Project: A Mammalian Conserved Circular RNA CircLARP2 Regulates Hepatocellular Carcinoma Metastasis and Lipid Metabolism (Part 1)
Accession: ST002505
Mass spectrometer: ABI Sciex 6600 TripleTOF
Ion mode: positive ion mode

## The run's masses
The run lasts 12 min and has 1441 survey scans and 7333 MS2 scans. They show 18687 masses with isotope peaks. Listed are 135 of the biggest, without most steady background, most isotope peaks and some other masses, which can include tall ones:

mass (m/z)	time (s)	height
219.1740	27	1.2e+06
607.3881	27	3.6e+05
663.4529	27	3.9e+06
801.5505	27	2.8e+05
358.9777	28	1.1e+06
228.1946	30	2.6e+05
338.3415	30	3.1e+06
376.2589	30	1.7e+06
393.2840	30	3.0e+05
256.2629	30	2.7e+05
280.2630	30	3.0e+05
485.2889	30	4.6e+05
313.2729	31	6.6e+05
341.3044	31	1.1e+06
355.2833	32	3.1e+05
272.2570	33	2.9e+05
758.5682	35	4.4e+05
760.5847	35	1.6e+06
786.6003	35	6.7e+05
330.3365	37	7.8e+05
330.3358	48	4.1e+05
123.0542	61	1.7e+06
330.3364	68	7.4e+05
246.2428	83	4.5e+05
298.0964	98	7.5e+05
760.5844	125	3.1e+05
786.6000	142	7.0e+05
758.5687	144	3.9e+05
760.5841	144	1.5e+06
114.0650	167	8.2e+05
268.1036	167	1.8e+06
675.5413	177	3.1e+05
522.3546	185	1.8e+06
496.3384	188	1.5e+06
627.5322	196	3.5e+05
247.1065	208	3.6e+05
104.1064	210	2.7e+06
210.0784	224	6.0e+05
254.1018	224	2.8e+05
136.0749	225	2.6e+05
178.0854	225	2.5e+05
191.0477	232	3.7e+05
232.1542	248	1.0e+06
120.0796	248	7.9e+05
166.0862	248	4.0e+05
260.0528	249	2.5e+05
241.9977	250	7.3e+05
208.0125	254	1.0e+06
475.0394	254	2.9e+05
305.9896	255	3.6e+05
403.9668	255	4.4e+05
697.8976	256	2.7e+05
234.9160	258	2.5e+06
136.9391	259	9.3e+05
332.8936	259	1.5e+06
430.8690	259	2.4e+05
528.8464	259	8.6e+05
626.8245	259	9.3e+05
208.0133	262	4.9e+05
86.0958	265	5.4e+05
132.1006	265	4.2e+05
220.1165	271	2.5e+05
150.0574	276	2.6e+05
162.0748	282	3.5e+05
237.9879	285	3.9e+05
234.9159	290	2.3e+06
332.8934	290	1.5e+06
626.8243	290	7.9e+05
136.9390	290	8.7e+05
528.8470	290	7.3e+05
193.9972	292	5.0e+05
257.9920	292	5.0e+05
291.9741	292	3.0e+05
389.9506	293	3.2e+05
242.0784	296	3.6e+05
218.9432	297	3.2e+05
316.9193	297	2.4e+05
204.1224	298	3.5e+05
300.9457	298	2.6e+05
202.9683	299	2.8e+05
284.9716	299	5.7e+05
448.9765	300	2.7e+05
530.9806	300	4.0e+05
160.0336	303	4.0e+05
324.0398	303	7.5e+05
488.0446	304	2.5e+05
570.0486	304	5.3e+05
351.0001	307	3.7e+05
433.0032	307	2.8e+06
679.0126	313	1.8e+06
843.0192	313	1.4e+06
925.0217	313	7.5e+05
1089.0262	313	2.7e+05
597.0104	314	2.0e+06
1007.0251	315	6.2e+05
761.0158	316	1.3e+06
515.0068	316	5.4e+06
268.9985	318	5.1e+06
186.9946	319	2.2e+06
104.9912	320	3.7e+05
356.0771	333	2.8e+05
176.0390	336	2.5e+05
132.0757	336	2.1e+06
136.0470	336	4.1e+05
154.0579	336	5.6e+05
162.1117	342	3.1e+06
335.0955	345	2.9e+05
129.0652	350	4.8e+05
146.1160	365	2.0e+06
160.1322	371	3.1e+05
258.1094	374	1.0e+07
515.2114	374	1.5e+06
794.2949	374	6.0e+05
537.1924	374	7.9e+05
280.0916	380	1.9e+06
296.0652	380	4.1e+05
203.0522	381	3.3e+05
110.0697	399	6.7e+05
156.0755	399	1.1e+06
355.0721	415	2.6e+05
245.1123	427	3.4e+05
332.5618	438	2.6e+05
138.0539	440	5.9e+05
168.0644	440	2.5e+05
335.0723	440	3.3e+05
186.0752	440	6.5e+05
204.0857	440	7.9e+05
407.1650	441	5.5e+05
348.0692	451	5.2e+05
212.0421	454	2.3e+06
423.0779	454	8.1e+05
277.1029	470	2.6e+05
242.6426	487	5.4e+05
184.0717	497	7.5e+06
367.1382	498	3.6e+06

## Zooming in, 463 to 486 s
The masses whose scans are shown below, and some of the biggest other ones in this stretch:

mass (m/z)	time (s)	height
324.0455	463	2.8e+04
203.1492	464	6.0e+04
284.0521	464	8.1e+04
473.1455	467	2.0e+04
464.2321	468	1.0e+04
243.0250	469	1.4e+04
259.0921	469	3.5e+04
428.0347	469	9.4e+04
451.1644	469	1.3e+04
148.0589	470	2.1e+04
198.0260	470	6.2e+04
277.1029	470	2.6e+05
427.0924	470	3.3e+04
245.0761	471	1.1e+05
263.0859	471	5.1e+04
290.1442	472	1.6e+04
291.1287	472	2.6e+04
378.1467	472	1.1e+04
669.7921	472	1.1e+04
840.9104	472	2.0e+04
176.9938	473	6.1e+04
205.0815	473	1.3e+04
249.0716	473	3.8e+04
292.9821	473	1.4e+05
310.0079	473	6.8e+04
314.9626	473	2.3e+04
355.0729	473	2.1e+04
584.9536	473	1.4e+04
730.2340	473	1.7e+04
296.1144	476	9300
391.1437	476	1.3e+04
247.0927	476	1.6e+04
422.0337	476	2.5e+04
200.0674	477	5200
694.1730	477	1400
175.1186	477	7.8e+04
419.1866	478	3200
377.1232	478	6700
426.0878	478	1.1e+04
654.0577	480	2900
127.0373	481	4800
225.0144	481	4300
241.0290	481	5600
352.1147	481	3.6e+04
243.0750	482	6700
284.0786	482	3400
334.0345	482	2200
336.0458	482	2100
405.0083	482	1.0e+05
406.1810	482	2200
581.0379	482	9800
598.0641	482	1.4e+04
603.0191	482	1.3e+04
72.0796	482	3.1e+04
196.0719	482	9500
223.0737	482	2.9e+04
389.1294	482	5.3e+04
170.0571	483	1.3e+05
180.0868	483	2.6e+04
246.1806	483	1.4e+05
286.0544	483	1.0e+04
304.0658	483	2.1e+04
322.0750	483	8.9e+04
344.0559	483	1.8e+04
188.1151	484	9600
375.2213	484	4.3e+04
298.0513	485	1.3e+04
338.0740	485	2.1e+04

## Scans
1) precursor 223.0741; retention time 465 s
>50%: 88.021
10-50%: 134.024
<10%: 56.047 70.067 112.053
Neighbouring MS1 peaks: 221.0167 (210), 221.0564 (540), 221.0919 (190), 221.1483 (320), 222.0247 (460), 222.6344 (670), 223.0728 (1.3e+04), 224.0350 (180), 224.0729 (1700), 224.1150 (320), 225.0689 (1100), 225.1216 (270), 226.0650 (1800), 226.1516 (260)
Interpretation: [M+H]+ of C7H14N2O4S, probably Cystathionine, NC(CCSCC(N)C(=O)O)C(=O)O. Confidence 0.89.
Structure candidates for C7H14N2O4S [M+H]+, most likely first: Cystathionine, NC(CCSCC(N)C(=O)O)C(=O)O: 0.89 | other: 0.11

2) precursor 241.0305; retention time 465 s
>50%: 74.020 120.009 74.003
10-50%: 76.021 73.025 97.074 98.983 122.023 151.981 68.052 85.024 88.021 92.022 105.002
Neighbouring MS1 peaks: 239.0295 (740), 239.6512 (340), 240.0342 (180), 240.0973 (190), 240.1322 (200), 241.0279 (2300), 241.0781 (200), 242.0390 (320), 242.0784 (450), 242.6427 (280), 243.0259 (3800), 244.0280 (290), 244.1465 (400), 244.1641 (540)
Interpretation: Composition C6H13N2O4S2+; not identified further. A better scan would help confirm this.

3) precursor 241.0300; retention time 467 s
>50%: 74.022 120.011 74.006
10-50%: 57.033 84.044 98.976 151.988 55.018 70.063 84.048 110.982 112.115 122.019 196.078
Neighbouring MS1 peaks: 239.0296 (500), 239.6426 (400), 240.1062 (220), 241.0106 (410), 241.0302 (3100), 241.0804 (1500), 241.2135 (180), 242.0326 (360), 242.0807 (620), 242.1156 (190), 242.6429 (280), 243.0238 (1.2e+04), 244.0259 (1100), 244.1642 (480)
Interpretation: Composition C6H13N2O4S2+; not identified further. Confidence 0.93.

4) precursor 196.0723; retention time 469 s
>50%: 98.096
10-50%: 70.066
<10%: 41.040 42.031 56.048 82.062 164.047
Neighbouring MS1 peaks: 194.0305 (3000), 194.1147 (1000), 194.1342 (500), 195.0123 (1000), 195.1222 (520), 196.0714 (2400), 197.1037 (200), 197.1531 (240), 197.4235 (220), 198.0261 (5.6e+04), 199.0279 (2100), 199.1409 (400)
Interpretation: Precursor loses H3PO4 to 98.096. Likely formula C6H14NO4P ([M+H]+, ion C6H15NO4P+). Confidence 0.78.

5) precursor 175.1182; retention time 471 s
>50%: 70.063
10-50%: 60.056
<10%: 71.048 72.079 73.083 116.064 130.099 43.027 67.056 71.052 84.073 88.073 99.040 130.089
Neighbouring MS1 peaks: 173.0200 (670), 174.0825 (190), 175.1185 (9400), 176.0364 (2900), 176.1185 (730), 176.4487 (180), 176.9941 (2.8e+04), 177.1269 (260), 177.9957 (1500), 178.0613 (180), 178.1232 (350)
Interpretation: Putatively Arginine (C6H14N4O2, [M+H]+): N=C(N)NCCCC(N)C(=O)O No standard was run, so an isomer is possible.

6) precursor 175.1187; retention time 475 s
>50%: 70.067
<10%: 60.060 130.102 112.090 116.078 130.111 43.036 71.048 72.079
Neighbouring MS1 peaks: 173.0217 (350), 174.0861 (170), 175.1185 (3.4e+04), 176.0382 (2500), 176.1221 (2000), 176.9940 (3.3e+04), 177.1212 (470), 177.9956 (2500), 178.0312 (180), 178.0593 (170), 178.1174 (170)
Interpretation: Composition C6H15N4O2+; not identified further. A better scan would help confirm this. Some main peaks are unassigned, so the spectrum may be mixed.

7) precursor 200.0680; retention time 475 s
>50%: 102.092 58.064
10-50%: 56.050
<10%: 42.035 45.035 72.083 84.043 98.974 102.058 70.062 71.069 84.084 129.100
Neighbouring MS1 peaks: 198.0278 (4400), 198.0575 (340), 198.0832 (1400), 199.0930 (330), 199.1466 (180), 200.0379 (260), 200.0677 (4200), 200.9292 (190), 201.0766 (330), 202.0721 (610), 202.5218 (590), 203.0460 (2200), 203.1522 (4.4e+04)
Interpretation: Precursor loses H3PO4 to 102.092. Fragments: 102.092 C5H12NO+, 84.043 C4H6NO+, 58.064 C3H8N+, 56.050 C3H6N+, 42.035 C2H4N+. Likely formula C5H14NO5P ([M+H]+, ion C5H15NO5P+). Confidence 0.89.
Structure candidates for C5H14NO5P [M+H]+, most likely first: 2-[2-hydroxyethyl(methyl)amino]ethyl dihydrogen phosphate, CN(CCO)CCOP(=O)(O)O (in silico): 0.22 | other: 0.78

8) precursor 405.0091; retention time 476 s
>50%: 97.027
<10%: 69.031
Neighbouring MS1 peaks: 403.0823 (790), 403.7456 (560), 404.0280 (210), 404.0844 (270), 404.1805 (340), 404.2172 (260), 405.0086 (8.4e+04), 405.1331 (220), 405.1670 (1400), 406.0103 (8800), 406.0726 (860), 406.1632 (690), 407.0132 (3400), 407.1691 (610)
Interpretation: Ion formula probably C9H15N2O12P2+. Another ion of the same compound would help confirm this. Some main peaks are unassigned, so the spectrum may be mixed.

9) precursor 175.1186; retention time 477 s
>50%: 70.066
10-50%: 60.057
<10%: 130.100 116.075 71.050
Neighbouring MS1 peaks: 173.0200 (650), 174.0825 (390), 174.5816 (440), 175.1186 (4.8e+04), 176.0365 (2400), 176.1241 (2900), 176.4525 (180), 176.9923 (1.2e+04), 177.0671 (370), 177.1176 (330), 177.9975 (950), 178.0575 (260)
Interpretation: Assigned product ions: 71.050 C4H7O+, 70.066 C4H8N+. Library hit: Arginine; C6H14N4O2; [M+H]+; C(CNC(=N)N)CC(N)C(=O)O.

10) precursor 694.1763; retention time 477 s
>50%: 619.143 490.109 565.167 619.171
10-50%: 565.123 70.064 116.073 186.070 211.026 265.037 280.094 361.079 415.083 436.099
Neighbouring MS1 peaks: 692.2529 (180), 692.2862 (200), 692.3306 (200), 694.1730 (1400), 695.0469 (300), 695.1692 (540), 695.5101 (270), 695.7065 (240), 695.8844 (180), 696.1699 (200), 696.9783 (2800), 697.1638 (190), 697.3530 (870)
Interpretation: Precursor loses C2H5NO2 to 619.143. Fragments with one fitting formula: 70.064 C4H8N+. No confident formula. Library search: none. The spectrum may be mixed.

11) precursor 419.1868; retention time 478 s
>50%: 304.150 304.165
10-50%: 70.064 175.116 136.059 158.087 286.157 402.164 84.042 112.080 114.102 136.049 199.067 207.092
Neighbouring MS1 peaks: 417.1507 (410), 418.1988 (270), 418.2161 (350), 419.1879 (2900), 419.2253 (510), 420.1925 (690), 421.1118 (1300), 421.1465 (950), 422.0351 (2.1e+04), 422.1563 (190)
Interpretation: Fragments with one fitting formula: 114.102 C5H12N3+, 70.064 C4H8N+. No confident formula. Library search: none.

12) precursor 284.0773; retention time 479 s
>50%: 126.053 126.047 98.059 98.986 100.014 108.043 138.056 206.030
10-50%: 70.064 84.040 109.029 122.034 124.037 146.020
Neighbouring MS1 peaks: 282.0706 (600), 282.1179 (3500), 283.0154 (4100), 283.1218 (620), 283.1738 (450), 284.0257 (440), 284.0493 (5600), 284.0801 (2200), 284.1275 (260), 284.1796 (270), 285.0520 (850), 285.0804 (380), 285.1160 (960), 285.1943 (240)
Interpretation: Precursor loses C6H6 to 206.030. Fragments with one fitting formula: 70.064 C4H8N+. No confident formula. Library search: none. The spectrum may be mixed.

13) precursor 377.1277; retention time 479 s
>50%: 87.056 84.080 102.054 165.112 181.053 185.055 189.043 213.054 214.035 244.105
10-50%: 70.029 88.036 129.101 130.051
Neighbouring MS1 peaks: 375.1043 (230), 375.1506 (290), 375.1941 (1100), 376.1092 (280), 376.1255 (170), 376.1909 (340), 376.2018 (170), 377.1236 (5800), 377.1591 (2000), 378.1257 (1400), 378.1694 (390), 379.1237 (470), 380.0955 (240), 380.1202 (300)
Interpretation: Fragments with one fitting formula: 102.054 C4H8NO2+, 87.056 C3H7N2O+, 84.080 C5H10N+, 70.029 C3H4NO+. Tentative formulas, best first: C19H19F2N2O4+ 0.30. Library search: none.

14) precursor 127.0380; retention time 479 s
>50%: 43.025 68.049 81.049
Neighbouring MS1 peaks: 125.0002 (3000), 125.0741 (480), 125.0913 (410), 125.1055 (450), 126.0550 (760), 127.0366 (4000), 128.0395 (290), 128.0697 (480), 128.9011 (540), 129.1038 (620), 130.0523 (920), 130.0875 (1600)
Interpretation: Ion formula probably C6H7O3+. Possibly formed in the source. Some main peaks are unassigned, so the spectrum may be mixed.

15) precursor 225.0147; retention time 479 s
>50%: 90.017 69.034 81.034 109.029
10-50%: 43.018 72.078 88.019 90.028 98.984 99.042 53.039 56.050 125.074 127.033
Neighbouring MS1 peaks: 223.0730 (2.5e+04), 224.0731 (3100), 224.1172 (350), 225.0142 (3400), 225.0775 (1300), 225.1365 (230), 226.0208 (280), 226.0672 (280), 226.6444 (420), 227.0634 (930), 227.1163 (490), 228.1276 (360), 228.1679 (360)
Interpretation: Ion formula probably C6H10O7P+. Another ion of the same compound would help confirm this. Some main peaks are unassigned, so the spectrum may be mixed.

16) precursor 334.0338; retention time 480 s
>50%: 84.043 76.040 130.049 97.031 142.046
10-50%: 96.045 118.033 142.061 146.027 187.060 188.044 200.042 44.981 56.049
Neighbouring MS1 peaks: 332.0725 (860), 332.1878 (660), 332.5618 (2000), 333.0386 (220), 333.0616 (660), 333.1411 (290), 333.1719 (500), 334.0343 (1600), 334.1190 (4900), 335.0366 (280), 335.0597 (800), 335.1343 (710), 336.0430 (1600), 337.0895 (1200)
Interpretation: Fragments with one fitting formula: 96.045 C5H6NO+, 76.040 C2H6NO2+, 56.049 C3H6N+. Tentative formulas, best first: C10H12N3O8S+ 0.40. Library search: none. The spectrum may be mixed.

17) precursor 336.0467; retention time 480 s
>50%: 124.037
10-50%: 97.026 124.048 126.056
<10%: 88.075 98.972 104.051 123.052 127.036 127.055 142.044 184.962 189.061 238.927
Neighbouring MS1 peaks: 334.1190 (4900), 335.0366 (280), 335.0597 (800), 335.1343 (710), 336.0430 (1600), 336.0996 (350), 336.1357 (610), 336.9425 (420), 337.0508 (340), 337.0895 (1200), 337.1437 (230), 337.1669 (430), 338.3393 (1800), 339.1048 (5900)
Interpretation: Composition C11H15NO9P+; not identified further. Confidence 0.97. Likely class: Pyrimidine nucleotides. A better scan would help confirm this.

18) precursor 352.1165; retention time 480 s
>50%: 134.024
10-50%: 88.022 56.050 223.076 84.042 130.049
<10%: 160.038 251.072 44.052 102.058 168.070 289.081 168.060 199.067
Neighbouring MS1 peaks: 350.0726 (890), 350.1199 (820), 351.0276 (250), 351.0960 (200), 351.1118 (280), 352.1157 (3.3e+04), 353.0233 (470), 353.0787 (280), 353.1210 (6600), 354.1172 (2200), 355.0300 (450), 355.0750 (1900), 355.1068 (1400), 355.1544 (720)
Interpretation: Likely formula C12H21N3O7S ([M+H]+, ion C12H22N3O7S+). Confidence 0.98. Likely class: Carboxylic acids and derivatives.
Structure candidates for C12H21N3O7S [M+H]+, most likely first: NC(CCC(=O)NC(CCSCC(N)C(=O)O)C(=O)O)C(=O)O (in silico): 0.09 | NC(CCSCC(NC(=O)CCC(N)C(=O)O)C(=O)O)C(=O)O (in silico): 0.05 | other: 0.86

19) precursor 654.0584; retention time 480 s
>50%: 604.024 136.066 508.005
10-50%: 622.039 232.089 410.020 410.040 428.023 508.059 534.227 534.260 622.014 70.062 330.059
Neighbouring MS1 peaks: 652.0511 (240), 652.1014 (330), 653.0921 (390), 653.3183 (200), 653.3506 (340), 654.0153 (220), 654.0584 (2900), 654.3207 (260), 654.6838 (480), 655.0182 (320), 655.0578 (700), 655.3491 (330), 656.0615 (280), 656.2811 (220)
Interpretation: Precursor loses C6H10O4 to 508.005. Likely formula C16H26N5O17P3 ([M+H]+, ion C16H27N5O17P3+). A better scan would help confirm this. Confidence 0.86.
Structure candidates for C16H26N5O17P3 [M+H]+, most likely first: COC1OC(COP(=O)(O)OP(=O)(O)OCC2OC(n3cnc4c(N)ncnc43)C(OP(=O)(O)O)C2O)C(O)C1O (in silico): 0.08 | CC1OC(OP(=O)(O)OP(=O)(O)OCC2OC(n3cnc4c(N)ncnc43)C(O)C2OP(=O)(O)O)C(O)C(O)C1O (in silico): 0.05 | CC1OC(OP(=O)(O)OP(=O)(O)OCC2OC(n3cnc4c(N)ncnc43)C(OP(=O)(O)O)C2O)C(O)C(O)C1O (in silico): 0.04 | other: 0.83

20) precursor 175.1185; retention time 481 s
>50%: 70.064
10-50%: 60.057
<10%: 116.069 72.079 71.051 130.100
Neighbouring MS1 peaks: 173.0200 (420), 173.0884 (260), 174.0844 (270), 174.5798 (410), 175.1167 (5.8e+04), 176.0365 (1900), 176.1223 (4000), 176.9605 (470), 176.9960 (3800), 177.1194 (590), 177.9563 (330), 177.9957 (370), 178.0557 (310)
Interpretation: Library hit: Arginine; C6H14N4O2; [M+H]+; N=C(N)NCCCC(N)C(=O)O.

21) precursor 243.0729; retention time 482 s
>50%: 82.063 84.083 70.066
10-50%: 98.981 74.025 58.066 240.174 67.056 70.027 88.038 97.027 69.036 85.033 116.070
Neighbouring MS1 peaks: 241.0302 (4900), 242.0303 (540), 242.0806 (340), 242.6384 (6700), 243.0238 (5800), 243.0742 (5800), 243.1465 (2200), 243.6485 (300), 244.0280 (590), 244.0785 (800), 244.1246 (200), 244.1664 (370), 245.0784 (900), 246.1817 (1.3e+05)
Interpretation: Fragments with one fitting formula: 116.070 C5H10NO2+, 88.038 C3H6NO2+, 70.066 C4H8N+, 58.066 C3H8N+. No confident formula. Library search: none. The spectrum may be mixed.

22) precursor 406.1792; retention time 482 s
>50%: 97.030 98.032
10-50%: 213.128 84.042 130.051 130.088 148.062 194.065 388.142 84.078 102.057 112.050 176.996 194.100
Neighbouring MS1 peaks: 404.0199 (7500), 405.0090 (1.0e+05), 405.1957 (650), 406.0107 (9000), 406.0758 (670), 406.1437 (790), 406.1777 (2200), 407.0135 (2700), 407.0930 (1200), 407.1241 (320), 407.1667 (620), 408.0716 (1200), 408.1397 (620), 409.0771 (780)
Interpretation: Fragments with one fitting formula: 130.088 C6H12NO2+, 97.030 C5H5O2+. No confident formula. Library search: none. The spectrum may be mixed.

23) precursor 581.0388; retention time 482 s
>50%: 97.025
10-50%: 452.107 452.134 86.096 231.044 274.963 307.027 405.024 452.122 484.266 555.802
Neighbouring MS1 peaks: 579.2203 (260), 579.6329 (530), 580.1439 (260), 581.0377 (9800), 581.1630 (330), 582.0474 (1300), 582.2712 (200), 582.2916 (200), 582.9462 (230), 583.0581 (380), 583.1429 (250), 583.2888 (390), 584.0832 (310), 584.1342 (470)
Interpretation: Ion formula probably C15H23N2O18P2+. Some main peaks are unassigned, so the spectrum may be mixed.

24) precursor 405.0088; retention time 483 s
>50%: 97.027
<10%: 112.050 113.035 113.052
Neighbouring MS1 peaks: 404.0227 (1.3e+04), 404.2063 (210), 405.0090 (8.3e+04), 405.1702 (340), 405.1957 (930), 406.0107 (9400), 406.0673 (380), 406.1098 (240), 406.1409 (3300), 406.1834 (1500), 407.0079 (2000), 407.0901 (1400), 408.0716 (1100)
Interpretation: Uridine 5'-diphosphate, O=c1ccn(C2OC(COP(=O)(O)OP(=O)(O)O)C(O)C2O)c(=O)[nH]1 or a close isomer (C9H14N2O12P2, [M+H]+). Confidence 0.95.

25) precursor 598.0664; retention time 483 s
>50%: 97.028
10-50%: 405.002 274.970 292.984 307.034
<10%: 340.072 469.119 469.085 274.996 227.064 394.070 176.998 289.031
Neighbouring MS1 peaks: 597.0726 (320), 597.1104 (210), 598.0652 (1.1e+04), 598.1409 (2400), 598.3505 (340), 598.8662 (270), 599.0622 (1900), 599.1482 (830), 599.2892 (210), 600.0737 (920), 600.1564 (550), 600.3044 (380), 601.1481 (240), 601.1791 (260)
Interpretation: Likely formula C15H22N2O18P2 ([M+NH4]+, ion C15H26N3O18P2+). Confidence 0.95.

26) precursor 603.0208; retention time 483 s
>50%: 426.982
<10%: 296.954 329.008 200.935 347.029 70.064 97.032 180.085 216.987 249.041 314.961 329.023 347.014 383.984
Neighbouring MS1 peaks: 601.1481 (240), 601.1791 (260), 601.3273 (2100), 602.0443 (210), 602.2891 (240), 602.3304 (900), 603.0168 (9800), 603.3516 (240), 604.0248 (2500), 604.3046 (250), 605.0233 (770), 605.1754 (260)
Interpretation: Comes out with scan 25, and together they fit one molecule, C15H22N2O18P2, as [M+NH4]+ there and [M+Na]+ here. Tentatively Uridine 5'-diphosphoglucuronic acid, O=C(O)C1OC(OP(=O)(O)OP(=O)(O)OCC2OC(n3ccc(=O)[nH]c3=O)C(O)C2O)C(O)C(O)C1O or a related isomer (C15H22N2O18P2, [M+Na]+). Confidence 0.65.
Structure candidates for C15H22N2O18P2 [M+Na]+, most likely first: Uridine 5'-diphosphoglucuronic acid, O=C(O)C1OC(OP(=O)(O)OP(=O)(O)OCC2OC(n3ccc(=O)[nH]c3=O)C(O)C2O)C(O)C(O)C1O: 0.50 | O=CC(O)C(O)C(O)C(O)C(=O)OP(=O)(OCC1OC(n2ccc(=O)[nH]c2=O)C(O)C1O)OP(=O)(O)O: 0.05 | O=C(OP(=O)(OCC1OC(n2ccc(=O)[nH]c2=O)C(O)C1O)OP(=O)(O)O)C1OC(O)C(O)C(O)C1O: 0.04 | O=C(OC1C(COP(=O)(O)OP(=O)(O)O)OC(n2ccc(=O)[nH]c2=O)C1O)C(=O)C(O)C(O)C(O)CO: 0.04 | O=C(O)C1OC(n2c(=O)ccn(C3OC(COP(=O)(O)OP(=O)(O)O)C(O)C3O)c2=O)C(O)C(O)C1O (in silico): 0.03 | other: 0.34

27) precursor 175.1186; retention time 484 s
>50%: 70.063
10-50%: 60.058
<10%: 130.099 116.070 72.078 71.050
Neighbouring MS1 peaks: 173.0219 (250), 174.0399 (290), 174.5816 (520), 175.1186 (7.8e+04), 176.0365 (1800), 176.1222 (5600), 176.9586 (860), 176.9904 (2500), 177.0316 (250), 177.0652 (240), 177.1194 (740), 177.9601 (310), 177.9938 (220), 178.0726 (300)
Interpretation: C6H14N4O2, seen as [M+H]+. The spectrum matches Arginine, N=C(N)NCCCC(N)C(=O)O (MSI level 2).

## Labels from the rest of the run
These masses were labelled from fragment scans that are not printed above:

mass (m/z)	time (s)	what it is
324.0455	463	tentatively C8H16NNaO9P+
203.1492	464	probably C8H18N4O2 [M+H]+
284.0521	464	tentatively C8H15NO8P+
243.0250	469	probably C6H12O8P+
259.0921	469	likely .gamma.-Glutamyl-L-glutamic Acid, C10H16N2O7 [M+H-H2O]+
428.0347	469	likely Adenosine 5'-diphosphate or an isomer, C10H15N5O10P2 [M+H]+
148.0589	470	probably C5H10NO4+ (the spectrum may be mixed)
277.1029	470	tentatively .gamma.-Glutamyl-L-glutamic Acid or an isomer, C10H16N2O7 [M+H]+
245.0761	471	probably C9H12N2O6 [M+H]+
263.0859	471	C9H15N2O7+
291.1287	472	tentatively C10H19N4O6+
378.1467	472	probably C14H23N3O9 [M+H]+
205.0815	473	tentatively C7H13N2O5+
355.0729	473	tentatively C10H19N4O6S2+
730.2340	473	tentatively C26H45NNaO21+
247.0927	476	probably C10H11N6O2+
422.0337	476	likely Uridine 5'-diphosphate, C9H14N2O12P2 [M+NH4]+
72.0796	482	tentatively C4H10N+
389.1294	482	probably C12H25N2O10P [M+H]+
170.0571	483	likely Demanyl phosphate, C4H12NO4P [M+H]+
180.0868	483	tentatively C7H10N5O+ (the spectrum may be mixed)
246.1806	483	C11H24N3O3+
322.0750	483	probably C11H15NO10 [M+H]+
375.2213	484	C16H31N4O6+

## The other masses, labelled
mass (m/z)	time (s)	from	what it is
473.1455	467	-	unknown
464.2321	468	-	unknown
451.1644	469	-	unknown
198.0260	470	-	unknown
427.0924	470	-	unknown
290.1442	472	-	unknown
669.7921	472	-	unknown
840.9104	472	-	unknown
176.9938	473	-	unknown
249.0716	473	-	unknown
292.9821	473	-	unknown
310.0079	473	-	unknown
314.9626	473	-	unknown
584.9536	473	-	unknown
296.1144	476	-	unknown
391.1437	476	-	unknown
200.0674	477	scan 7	probably C5H14NO5P [M+H]+
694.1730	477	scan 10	unknown
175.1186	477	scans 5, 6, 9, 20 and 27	putatively Arginine, C6H14N4O2 [M+H]+
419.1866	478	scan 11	unknown
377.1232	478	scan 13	unknown
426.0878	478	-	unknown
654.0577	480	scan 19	probably C16H26N5O17P3 [M+H]+
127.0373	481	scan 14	tentatively C6H7O3+ (the spectrum may be mixed)
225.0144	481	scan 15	tentatively C6H10O7P+ (the spectrum may be mixed)
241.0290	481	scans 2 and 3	probably C6H13N2O4S2+
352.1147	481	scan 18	probably C12H21N3O7S [M+H]+
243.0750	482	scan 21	unknown
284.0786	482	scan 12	unknown
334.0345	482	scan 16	unknown
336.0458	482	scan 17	probably C11H15NO9P+
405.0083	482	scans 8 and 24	Uridine 5'-diphosphate or an isomer, C9H14N2O12P2 [M+H]+
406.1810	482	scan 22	unknown
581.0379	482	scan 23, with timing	probably [M+H]+ of the molecule that gives 603.0191 (tentatively Uridine 5'-diphosphoglucuronic acid or an isomer)
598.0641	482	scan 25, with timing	probably [M+NH4]+ of the molecule that gives 603.0191 (tentatively Uridine 5'-diphosphoglucuronic acid or an isomer)
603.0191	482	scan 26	tentatively Uridine 5'-diphosphoglucuronic acid or an isomer, C15H22N2O18P2 [M+Na]+
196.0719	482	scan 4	probably C6H14NO4P [M+H]+
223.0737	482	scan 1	likely Cystathionine, C7H14N2O4S [M+H]+
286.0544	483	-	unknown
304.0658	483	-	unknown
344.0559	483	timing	probably [M+Na]+ of the molecule that gives 322.0750 (C11H15NO10)
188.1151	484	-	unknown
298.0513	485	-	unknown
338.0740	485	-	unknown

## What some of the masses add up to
- At 482 s, 3 masses probably come from one molecule, tentatively Uridine 5'-diphosphoglucuronic acid or an isomer (C15H22N2O18P2): 603.0191 [M+Na]+, 581.0379 [M+H]+ and 598.0641 [M+NH4]+.
- At 483 s, 2 masses probably come from one molecule, C11H15NO10: 322.0750 [M+H]+ and 344.0559 [M+Na]+.